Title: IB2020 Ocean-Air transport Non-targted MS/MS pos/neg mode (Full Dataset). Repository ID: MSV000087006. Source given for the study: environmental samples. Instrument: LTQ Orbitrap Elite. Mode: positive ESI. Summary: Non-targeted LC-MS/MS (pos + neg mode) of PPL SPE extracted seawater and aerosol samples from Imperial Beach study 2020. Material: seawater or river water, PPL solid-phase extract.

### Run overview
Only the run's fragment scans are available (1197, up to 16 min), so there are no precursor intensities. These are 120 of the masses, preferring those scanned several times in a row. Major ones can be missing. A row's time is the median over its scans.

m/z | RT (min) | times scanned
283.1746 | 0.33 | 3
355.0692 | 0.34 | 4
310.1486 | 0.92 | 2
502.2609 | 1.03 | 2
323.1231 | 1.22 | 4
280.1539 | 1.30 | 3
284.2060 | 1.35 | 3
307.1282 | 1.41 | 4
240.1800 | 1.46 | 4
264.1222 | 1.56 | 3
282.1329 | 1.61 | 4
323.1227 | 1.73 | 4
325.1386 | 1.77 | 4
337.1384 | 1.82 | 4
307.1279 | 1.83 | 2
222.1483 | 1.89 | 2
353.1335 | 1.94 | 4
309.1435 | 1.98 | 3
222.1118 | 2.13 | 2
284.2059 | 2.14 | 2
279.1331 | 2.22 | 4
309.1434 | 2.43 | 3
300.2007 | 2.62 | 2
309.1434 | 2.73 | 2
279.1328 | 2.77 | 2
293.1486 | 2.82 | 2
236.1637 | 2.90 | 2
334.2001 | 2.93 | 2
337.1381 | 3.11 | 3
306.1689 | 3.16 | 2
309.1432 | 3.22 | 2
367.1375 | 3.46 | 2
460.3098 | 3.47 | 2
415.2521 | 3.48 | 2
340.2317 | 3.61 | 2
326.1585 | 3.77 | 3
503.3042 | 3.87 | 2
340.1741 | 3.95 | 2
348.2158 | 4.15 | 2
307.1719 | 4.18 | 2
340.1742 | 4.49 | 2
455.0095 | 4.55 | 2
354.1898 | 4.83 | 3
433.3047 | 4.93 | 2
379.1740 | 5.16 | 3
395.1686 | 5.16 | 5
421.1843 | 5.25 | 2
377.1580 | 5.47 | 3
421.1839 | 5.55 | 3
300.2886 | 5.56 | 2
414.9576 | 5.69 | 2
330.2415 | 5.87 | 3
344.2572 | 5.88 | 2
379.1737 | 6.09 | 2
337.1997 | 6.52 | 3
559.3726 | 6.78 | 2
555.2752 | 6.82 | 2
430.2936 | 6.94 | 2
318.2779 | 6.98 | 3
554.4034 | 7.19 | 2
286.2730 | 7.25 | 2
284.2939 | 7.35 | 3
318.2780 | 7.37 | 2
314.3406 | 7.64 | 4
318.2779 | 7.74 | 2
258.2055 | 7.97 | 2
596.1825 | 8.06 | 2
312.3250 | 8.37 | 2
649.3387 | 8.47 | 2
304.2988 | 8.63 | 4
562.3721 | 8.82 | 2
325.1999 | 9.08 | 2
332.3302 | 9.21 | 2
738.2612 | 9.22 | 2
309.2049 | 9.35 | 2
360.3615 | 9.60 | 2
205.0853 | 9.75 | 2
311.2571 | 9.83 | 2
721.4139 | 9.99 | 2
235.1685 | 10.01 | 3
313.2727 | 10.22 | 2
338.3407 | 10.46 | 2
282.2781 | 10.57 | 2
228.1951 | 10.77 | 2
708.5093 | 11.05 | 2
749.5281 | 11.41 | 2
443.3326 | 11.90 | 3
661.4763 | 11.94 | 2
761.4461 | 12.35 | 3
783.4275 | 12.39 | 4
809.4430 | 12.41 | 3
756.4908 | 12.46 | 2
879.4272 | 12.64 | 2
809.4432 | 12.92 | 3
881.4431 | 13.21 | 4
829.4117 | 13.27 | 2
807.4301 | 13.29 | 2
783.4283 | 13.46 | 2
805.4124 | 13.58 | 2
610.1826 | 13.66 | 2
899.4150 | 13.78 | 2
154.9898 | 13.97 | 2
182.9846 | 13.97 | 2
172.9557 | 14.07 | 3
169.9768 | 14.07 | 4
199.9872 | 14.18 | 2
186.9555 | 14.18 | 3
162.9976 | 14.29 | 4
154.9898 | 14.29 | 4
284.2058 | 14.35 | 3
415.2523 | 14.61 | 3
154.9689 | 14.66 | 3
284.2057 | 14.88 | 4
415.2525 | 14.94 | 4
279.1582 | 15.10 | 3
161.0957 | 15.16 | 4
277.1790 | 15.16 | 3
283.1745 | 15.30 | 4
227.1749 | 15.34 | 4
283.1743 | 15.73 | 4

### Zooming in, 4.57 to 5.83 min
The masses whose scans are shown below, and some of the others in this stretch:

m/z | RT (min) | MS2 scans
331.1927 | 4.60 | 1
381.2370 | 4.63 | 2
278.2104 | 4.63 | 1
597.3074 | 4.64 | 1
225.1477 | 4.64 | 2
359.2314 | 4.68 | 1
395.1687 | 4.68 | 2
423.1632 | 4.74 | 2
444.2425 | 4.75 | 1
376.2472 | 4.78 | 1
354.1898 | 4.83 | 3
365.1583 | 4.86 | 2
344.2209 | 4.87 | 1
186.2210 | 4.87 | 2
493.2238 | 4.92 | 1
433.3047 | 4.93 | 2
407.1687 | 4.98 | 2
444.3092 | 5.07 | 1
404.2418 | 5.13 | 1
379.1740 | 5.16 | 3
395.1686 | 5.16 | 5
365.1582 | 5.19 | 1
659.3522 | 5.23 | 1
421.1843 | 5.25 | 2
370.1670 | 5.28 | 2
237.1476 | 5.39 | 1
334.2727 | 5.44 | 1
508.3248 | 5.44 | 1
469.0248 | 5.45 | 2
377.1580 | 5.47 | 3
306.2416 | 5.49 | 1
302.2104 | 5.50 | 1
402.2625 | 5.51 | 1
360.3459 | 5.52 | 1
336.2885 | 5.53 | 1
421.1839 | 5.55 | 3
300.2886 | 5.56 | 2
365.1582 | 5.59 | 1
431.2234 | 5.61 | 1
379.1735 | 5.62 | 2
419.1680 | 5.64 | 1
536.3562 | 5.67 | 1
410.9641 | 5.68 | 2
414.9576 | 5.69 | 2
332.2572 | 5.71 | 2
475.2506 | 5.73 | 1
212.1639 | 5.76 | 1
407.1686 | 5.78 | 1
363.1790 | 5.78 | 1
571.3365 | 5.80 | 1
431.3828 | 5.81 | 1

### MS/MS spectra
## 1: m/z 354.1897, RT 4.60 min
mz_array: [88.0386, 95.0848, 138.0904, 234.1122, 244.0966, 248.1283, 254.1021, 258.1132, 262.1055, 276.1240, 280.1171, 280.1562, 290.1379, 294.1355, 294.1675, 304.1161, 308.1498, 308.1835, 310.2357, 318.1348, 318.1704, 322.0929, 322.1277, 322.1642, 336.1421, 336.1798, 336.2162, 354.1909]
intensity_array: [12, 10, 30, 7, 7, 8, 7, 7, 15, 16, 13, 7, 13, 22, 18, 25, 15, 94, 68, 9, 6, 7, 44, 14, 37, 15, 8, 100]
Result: Losses from the precursor: CH2O2 to 308.1835, C2H4O2 to 294.1675. Fragments with one fitting formula: 138.0904 C8H12NO+, 95.0848 C7H11+, 88.0386 C3H6NO2+.

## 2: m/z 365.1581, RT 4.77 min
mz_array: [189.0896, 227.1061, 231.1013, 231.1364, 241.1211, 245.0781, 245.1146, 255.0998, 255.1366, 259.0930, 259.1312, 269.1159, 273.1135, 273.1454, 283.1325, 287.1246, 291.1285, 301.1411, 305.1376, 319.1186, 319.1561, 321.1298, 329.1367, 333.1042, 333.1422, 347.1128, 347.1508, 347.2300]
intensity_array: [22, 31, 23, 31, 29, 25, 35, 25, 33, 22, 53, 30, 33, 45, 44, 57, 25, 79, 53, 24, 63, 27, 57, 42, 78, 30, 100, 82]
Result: Losses from the precursor: 2 H2O to 329.1367, CH2O2 + H2O to 301.1411.

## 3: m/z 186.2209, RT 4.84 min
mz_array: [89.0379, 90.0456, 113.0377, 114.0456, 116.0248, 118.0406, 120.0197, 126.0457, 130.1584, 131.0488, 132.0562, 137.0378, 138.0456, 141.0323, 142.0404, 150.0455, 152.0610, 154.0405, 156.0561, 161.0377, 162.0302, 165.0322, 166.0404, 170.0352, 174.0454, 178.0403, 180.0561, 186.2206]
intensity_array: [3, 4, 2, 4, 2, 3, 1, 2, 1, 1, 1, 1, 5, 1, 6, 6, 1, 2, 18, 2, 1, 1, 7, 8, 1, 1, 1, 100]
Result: Ion formula C12H28N+; adduct and structure open. This scan alone may not settle the call.

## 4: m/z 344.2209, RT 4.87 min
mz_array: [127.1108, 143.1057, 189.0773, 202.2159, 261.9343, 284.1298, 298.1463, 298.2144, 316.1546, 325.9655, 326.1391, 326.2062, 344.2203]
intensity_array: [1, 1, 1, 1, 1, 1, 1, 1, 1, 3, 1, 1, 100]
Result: Losses from the precursor: CH2O2 to 298.2144. Fragments with one fitting formula: 143.1057 C8H15O2+, 127.1108 C8H15O+.

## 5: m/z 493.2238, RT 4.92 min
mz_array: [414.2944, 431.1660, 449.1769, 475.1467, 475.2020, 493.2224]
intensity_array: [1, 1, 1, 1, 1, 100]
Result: Best ion formula, uncertain: C20H38NaO12+. Another ion of the same compound would help confirm this.

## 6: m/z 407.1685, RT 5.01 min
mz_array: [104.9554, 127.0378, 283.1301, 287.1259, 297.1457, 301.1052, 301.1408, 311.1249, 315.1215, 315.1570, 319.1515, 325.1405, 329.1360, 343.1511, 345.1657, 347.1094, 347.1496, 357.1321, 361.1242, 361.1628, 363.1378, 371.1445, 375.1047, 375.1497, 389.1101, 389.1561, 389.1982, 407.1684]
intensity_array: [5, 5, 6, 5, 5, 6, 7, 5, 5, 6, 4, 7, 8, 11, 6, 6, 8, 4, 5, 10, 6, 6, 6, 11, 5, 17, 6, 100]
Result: C21H27O8+; most likely C21H26O8 as [M+H]+. No structure assigned. Confidence 0.85.
Peaks:
- 407.1684 = C21H27O8+ (precursor)
- 389.1561 = C21H25O7+ (H2O lost)
- 361.1628 = C20H25O6+ (CH2O2 lost)
- 347.1094 = C18H19O7+ (C3H8O lost)
- 343.1511 = C20H23O5+ (CH2O2 + H2O lost)
- 329.1360 = C19H21O5+ (C2H6O3 lost)
- 325.1405 = C20H21O4+
- 319.1515 = C18H23O5+ (C3H4O3 lost)
- 315.1570 = C19H23O4+ (C2H4O4 lost)
- 311.1249 = C19H19O4+
- 301.1408 = C18H21O4+ (C3H6O4 lost)
- 301.1052 = C17H17O5+ (C4H10O3 lost)
- 297.1457 = C19H21O3+ (C2H6O5 lost)
- 287.1259 = C17H19O4+ (C4H8O4 lost)
- 283.1301 = C18H19O3+ (C3H8O5 lost)
- 127.0378 = C6H7O3+

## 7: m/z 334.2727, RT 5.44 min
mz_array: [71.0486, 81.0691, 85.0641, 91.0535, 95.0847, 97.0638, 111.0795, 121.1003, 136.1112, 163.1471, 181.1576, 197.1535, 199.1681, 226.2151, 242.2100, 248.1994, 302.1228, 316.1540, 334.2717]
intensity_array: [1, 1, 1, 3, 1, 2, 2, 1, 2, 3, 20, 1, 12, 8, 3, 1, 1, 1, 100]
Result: Ion formula C21H36NO2+; adduct and structure open. Confidence 0.99. Class: Benzene and substituted derivatives.
Peaks:
- 334.2717 = C21H36NO2+ (precursor)
- 242.2100 = C14H28NO2+ (C7H8 lost)
- 226.2151 = C14H28NO+ (C7H8O lost)
- 199.1681 = C12H23O2+ (C9H13N lost)
- 181.1576 = C12H21O+ (C9H15NO lost)
- 163.1471 = C12H19+ (C9H17NO2 lost)
- 136.1112 = C9H14N+ (C12H22O2 lost)
- 121.1003 = C9H13+
- 111.0795 = C7H11O+
- 97.0638 = C6H9O+
- 91.0535 = C7H7+
- 85.0641 = C5H9O+
- 81.0691 = C6H9+
- 71.0486 = C4H7O+

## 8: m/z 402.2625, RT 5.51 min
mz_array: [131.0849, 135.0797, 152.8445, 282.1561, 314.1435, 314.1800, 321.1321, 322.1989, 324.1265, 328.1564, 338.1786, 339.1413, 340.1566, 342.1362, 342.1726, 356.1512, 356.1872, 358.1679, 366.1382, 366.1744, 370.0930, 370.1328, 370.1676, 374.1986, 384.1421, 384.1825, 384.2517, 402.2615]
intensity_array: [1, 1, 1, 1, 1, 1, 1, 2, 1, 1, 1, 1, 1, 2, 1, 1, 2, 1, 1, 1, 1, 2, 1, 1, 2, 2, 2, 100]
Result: C24H36NO4+; most likely C24H35NO4 as [M+H]+. No structure assigned.

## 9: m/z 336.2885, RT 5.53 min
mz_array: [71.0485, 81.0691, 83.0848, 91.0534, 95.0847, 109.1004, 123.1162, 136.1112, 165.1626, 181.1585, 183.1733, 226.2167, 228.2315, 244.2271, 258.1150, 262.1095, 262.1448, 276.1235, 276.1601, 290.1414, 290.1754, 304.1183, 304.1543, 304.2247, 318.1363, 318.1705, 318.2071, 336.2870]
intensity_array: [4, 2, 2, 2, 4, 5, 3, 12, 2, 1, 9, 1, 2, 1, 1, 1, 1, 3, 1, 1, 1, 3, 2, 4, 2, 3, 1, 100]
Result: Ion formula C21H38NO2+; adduct and structure open. Confidence 0.98.
Peaks:
- 336.2870 = C21H38NO2+ (precursor)
- 228.2315 = C14H30NO+ (C7H8O lost)
- 183.1733 = C12H23O+ (C9H15NO lost)
- 165.1626 = C12H21+ (C9H17NO2 lost)
- 136.1112 = C9H14N+
- 123.1162 = C9H15+
- 109.1004 = C8H13+
- 95.0847 = C7H11+
- 91.0534 = C7H7+
- 83.0848 = C6H11+
- 81.0691 = C6H9+
- 71.0485 = C4H7O+

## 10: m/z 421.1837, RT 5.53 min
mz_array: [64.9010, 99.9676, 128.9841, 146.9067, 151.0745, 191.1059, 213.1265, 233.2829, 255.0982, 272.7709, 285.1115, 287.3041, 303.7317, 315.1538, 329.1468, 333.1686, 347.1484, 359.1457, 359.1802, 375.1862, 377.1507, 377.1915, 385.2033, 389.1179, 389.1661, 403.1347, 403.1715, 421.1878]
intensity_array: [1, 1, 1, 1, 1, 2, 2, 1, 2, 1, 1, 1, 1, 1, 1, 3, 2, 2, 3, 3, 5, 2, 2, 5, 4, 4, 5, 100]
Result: Losses from the precursor: H2O to 403.1715, CO2 to 377.1915. Fragments with one fitting formula: 151.0745 C9H11O2+.

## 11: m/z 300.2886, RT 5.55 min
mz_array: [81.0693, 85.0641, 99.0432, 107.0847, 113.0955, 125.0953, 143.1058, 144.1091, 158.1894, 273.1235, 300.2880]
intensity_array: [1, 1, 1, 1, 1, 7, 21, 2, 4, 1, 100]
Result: Ion formula C18H38NO2+; adduct and structure open. Confidence 0.99.
Peaks:
- 300.2880 = C18H38NO2+ (precursor)
- 158.1894 = C10H24N+ (C8H14O2 lost)
- 143.1058 = C8H15O2+ (C10H23N lost)
- 125.0953 = C8H13O+
- 107.0847 = C8H11+
- 85.0641 = C5H9O+

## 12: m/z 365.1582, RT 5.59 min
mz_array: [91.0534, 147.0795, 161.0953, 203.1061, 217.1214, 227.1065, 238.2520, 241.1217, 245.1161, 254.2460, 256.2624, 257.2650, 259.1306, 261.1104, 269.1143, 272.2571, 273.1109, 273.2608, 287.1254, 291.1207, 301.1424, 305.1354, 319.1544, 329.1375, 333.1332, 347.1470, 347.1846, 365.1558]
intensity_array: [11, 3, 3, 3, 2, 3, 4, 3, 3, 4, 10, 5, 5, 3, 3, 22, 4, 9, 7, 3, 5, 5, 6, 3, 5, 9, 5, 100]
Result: Ion formula C19H25O7+; adduct and structure open.

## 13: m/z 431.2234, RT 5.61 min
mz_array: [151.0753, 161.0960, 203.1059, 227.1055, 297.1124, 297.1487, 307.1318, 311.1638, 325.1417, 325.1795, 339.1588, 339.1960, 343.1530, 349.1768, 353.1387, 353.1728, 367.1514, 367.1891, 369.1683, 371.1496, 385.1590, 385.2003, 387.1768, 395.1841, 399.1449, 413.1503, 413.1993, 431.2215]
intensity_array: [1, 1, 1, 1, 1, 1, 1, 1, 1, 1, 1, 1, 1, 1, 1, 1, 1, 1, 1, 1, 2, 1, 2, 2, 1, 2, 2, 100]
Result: Best ion formula, uncertain: C19H36NaO9+. Another ion of the same compound would help confirm this.

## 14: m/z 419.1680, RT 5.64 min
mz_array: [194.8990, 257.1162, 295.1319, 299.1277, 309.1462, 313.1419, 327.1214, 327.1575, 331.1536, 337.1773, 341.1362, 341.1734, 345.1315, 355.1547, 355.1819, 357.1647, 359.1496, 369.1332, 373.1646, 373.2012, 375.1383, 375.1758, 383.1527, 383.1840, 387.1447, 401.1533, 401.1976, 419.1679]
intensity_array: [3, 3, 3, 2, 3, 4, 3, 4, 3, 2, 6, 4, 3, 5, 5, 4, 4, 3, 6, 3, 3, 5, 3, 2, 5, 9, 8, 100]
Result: Ion formula C22H27O8+; adduct and structure open. This scan alone may not settle the call.

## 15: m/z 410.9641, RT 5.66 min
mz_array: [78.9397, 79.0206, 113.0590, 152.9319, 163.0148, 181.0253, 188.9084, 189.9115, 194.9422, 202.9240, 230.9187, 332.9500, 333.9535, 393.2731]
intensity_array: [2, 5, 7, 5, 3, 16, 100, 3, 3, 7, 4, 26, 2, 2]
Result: Reads as inorganic or metal-containing ion. Confidence 0.80.

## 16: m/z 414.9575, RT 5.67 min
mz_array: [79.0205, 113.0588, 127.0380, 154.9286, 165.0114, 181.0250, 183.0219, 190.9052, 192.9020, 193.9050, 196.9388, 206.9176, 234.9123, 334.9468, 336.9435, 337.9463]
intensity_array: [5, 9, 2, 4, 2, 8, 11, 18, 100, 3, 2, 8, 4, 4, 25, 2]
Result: Reads as inorganic or metal-containing ion. Confidence 0.80.

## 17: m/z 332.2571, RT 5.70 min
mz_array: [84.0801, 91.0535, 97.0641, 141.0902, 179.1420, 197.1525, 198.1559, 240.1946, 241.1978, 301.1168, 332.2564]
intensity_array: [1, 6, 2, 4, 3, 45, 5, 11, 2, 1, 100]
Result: Ion formula C21H34NO2+; adduct and structure open. Confidence 0.98.
Peaks:
- 332.2564 = C21H34NO2+ (precursor)
- 240.1946 = C14H26NO2+ (C7H8 lost)
- 197.1525 = C12H21O2+ (C9H13N lost)
- 179.1420 = C12H19O+ (C9H15NO lost)
- 141.0902 = C8H13O2+ (C13H21N lost)
- 97.0641 = C6H9O+
- 91.0535 = C7H7+

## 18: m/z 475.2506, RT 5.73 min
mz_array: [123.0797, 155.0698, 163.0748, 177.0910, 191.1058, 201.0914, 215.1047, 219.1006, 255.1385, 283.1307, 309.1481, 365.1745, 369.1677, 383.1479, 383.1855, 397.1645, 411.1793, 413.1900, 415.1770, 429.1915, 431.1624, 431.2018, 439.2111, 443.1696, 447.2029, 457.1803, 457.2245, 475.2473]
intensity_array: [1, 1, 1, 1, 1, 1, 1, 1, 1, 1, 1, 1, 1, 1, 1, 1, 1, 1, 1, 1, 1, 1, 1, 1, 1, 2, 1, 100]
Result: Best ion formula, uncertain: C21H40NaO10+. Another ion of the same compound would help confirm this.

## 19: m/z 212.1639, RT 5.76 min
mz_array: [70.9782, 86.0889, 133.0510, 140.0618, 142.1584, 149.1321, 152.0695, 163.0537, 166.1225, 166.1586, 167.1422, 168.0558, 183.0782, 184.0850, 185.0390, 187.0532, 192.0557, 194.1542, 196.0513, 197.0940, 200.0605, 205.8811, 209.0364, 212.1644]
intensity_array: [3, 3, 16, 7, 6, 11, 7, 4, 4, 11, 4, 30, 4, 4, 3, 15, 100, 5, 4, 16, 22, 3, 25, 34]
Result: Best ion formula, uncertain: C12H22NO2+.

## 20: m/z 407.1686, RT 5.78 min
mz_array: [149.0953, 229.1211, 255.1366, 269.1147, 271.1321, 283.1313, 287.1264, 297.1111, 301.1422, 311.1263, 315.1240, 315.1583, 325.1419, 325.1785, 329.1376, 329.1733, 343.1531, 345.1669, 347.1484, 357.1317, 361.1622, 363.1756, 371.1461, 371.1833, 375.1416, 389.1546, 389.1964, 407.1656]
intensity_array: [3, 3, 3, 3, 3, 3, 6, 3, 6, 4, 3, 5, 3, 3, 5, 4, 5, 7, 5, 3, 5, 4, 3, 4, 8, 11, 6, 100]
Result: C21H27O8+; most likely C21H26O8 as [M+H]+. No structure assigned. Confidence 0.84.
Peaks:
- 407.1656 = C21H27O8+ (precursor)
- 375.1416 = C20H23O7+ (CH4O lost)
- 371.1461 = C21H23O6+ (2 H2O lost)
- 361.1622 = C20H25O6+ (CH2O2 lost)
- 357.1317 = C20H21O6+
- 345.1669 = C20H25O5+ (CH2O3 lost)
- 329.1733 = C20H25O4+ (CH2O4 lost)
- 325.1419 = C20H21O4+
- 311.1263 = C19H19O4+
- 301.1422 = C18H21O4+ (C3H6O4 lost)
- 287.1264 = C17H19O4+ (C4H8O4 lost)
- 283.1313 = C18H19O3+ (C3H8O5 lost)
- 269.1147 = C17H17O3+ (C4H10O5 lost)
- 255.1366 = C17H19O2+ (C4H8O6 lost)
- 229.1211 = C15H17O2+ (C6H10O6 lost)
- 149.0953 = C10H13O+

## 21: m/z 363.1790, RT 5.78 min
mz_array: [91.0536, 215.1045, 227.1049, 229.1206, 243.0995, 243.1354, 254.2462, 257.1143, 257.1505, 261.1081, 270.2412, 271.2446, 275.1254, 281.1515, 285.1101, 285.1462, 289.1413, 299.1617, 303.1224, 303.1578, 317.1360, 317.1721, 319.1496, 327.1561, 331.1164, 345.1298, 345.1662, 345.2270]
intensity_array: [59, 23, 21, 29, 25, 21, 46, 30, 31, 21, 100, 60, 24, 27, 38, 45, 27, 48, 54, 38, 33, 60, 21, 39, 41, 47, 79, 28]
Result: Losses from the precursor: H2O to 345.1662, 2 H2O to 327.1561, CH2O2 to 317.1721, CH2O2 + H2O to 299.1617. Fragments with one fitting formula: 91.0536 C7H7+.

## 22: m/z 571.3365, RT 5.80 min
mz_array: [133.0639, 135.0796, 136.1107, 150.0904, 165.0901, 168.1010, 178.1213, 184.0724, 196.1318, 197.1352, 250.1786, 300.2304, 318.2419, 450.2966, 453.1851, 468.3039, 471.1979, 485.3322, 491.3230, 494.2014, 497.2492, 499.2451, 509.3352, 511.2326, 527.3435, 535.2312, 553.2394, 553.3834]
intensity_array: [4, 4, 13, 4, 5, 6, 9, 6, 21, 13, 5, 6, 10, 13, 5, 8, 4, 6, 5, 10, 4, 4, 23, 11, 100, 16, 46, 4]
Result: Fragments with one fitting formula: 168.1010 C9H14NO2+, 136.1107 C9H14N+.

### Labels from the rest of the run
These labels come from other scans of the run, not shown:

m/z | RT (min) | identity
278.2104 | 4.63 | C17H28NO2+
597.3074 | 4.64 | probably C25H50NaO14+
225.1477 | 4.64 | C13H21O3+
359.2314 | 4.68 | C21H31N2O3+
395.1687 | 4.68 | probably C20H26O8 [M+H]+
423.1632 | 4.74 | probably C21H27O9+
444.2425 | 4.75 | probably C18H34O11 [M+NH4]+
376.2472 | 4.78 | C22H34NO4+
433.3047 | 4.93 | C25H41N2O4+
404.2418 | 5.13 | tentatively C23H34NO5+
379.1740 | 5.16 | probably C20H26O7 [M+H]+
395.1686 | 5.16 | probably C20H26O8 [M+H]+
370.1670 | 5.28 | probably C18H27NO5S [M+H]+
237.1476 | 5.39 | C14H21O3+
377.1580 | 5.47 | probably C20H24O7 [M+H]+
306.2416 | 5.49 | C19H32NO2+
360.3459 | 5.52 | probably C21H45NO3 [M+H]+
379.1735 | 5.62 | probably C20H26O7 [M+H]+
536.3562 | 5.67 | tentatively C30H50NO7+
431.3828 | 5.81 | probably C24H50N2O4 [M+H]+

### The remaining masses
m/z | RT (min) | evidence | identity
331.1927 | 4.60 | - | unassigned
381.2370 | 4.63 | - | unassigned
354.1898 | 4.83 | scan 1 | unassigned
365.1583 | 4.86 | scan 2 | unassigned
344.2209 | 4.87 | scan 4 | unassigned
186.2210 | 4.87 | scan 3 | probably C12H28N+
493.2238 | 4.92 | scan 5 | tentatively C20H38NaO12+
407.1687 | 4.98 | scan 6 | probably C21H26O8 [M+H]+
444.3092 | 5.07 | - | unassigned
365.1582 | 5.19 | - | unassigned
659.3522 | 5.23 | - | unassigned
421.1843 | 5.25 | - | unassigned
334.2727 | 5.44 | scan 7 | C21H36NO2+
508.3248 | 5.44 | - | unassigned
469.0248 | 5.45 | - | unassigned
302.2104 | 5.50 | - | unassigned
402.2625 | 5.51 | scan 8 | probably C24H35NO4 [M+H]+
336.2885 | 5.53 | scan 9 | C21H38NO2+
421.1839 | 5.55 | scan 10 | unassigned
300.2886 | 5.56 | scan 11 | C18H38NO2+
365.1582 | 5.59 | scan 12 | probably C19H25O7+
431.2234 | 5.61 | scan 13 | tentatively C19H36NaO9+
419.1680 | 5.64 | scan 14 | probably C22H27O8+
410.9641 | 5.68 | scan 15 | probably an inorganic or metal-containing ion
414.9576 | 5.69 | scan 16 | probably an inorganic or metal-containing ion
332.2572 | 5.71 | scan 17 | C21H34NO2+
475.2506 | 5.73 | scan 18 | tentatively C21H40NaO10+
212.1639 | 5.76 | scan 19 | tentatively C12H22NO2+
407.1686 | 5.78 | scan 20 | probably C21H26O8 [M+H]+
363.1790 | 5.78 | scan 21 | unassigned
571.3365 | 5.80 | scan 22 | unassigned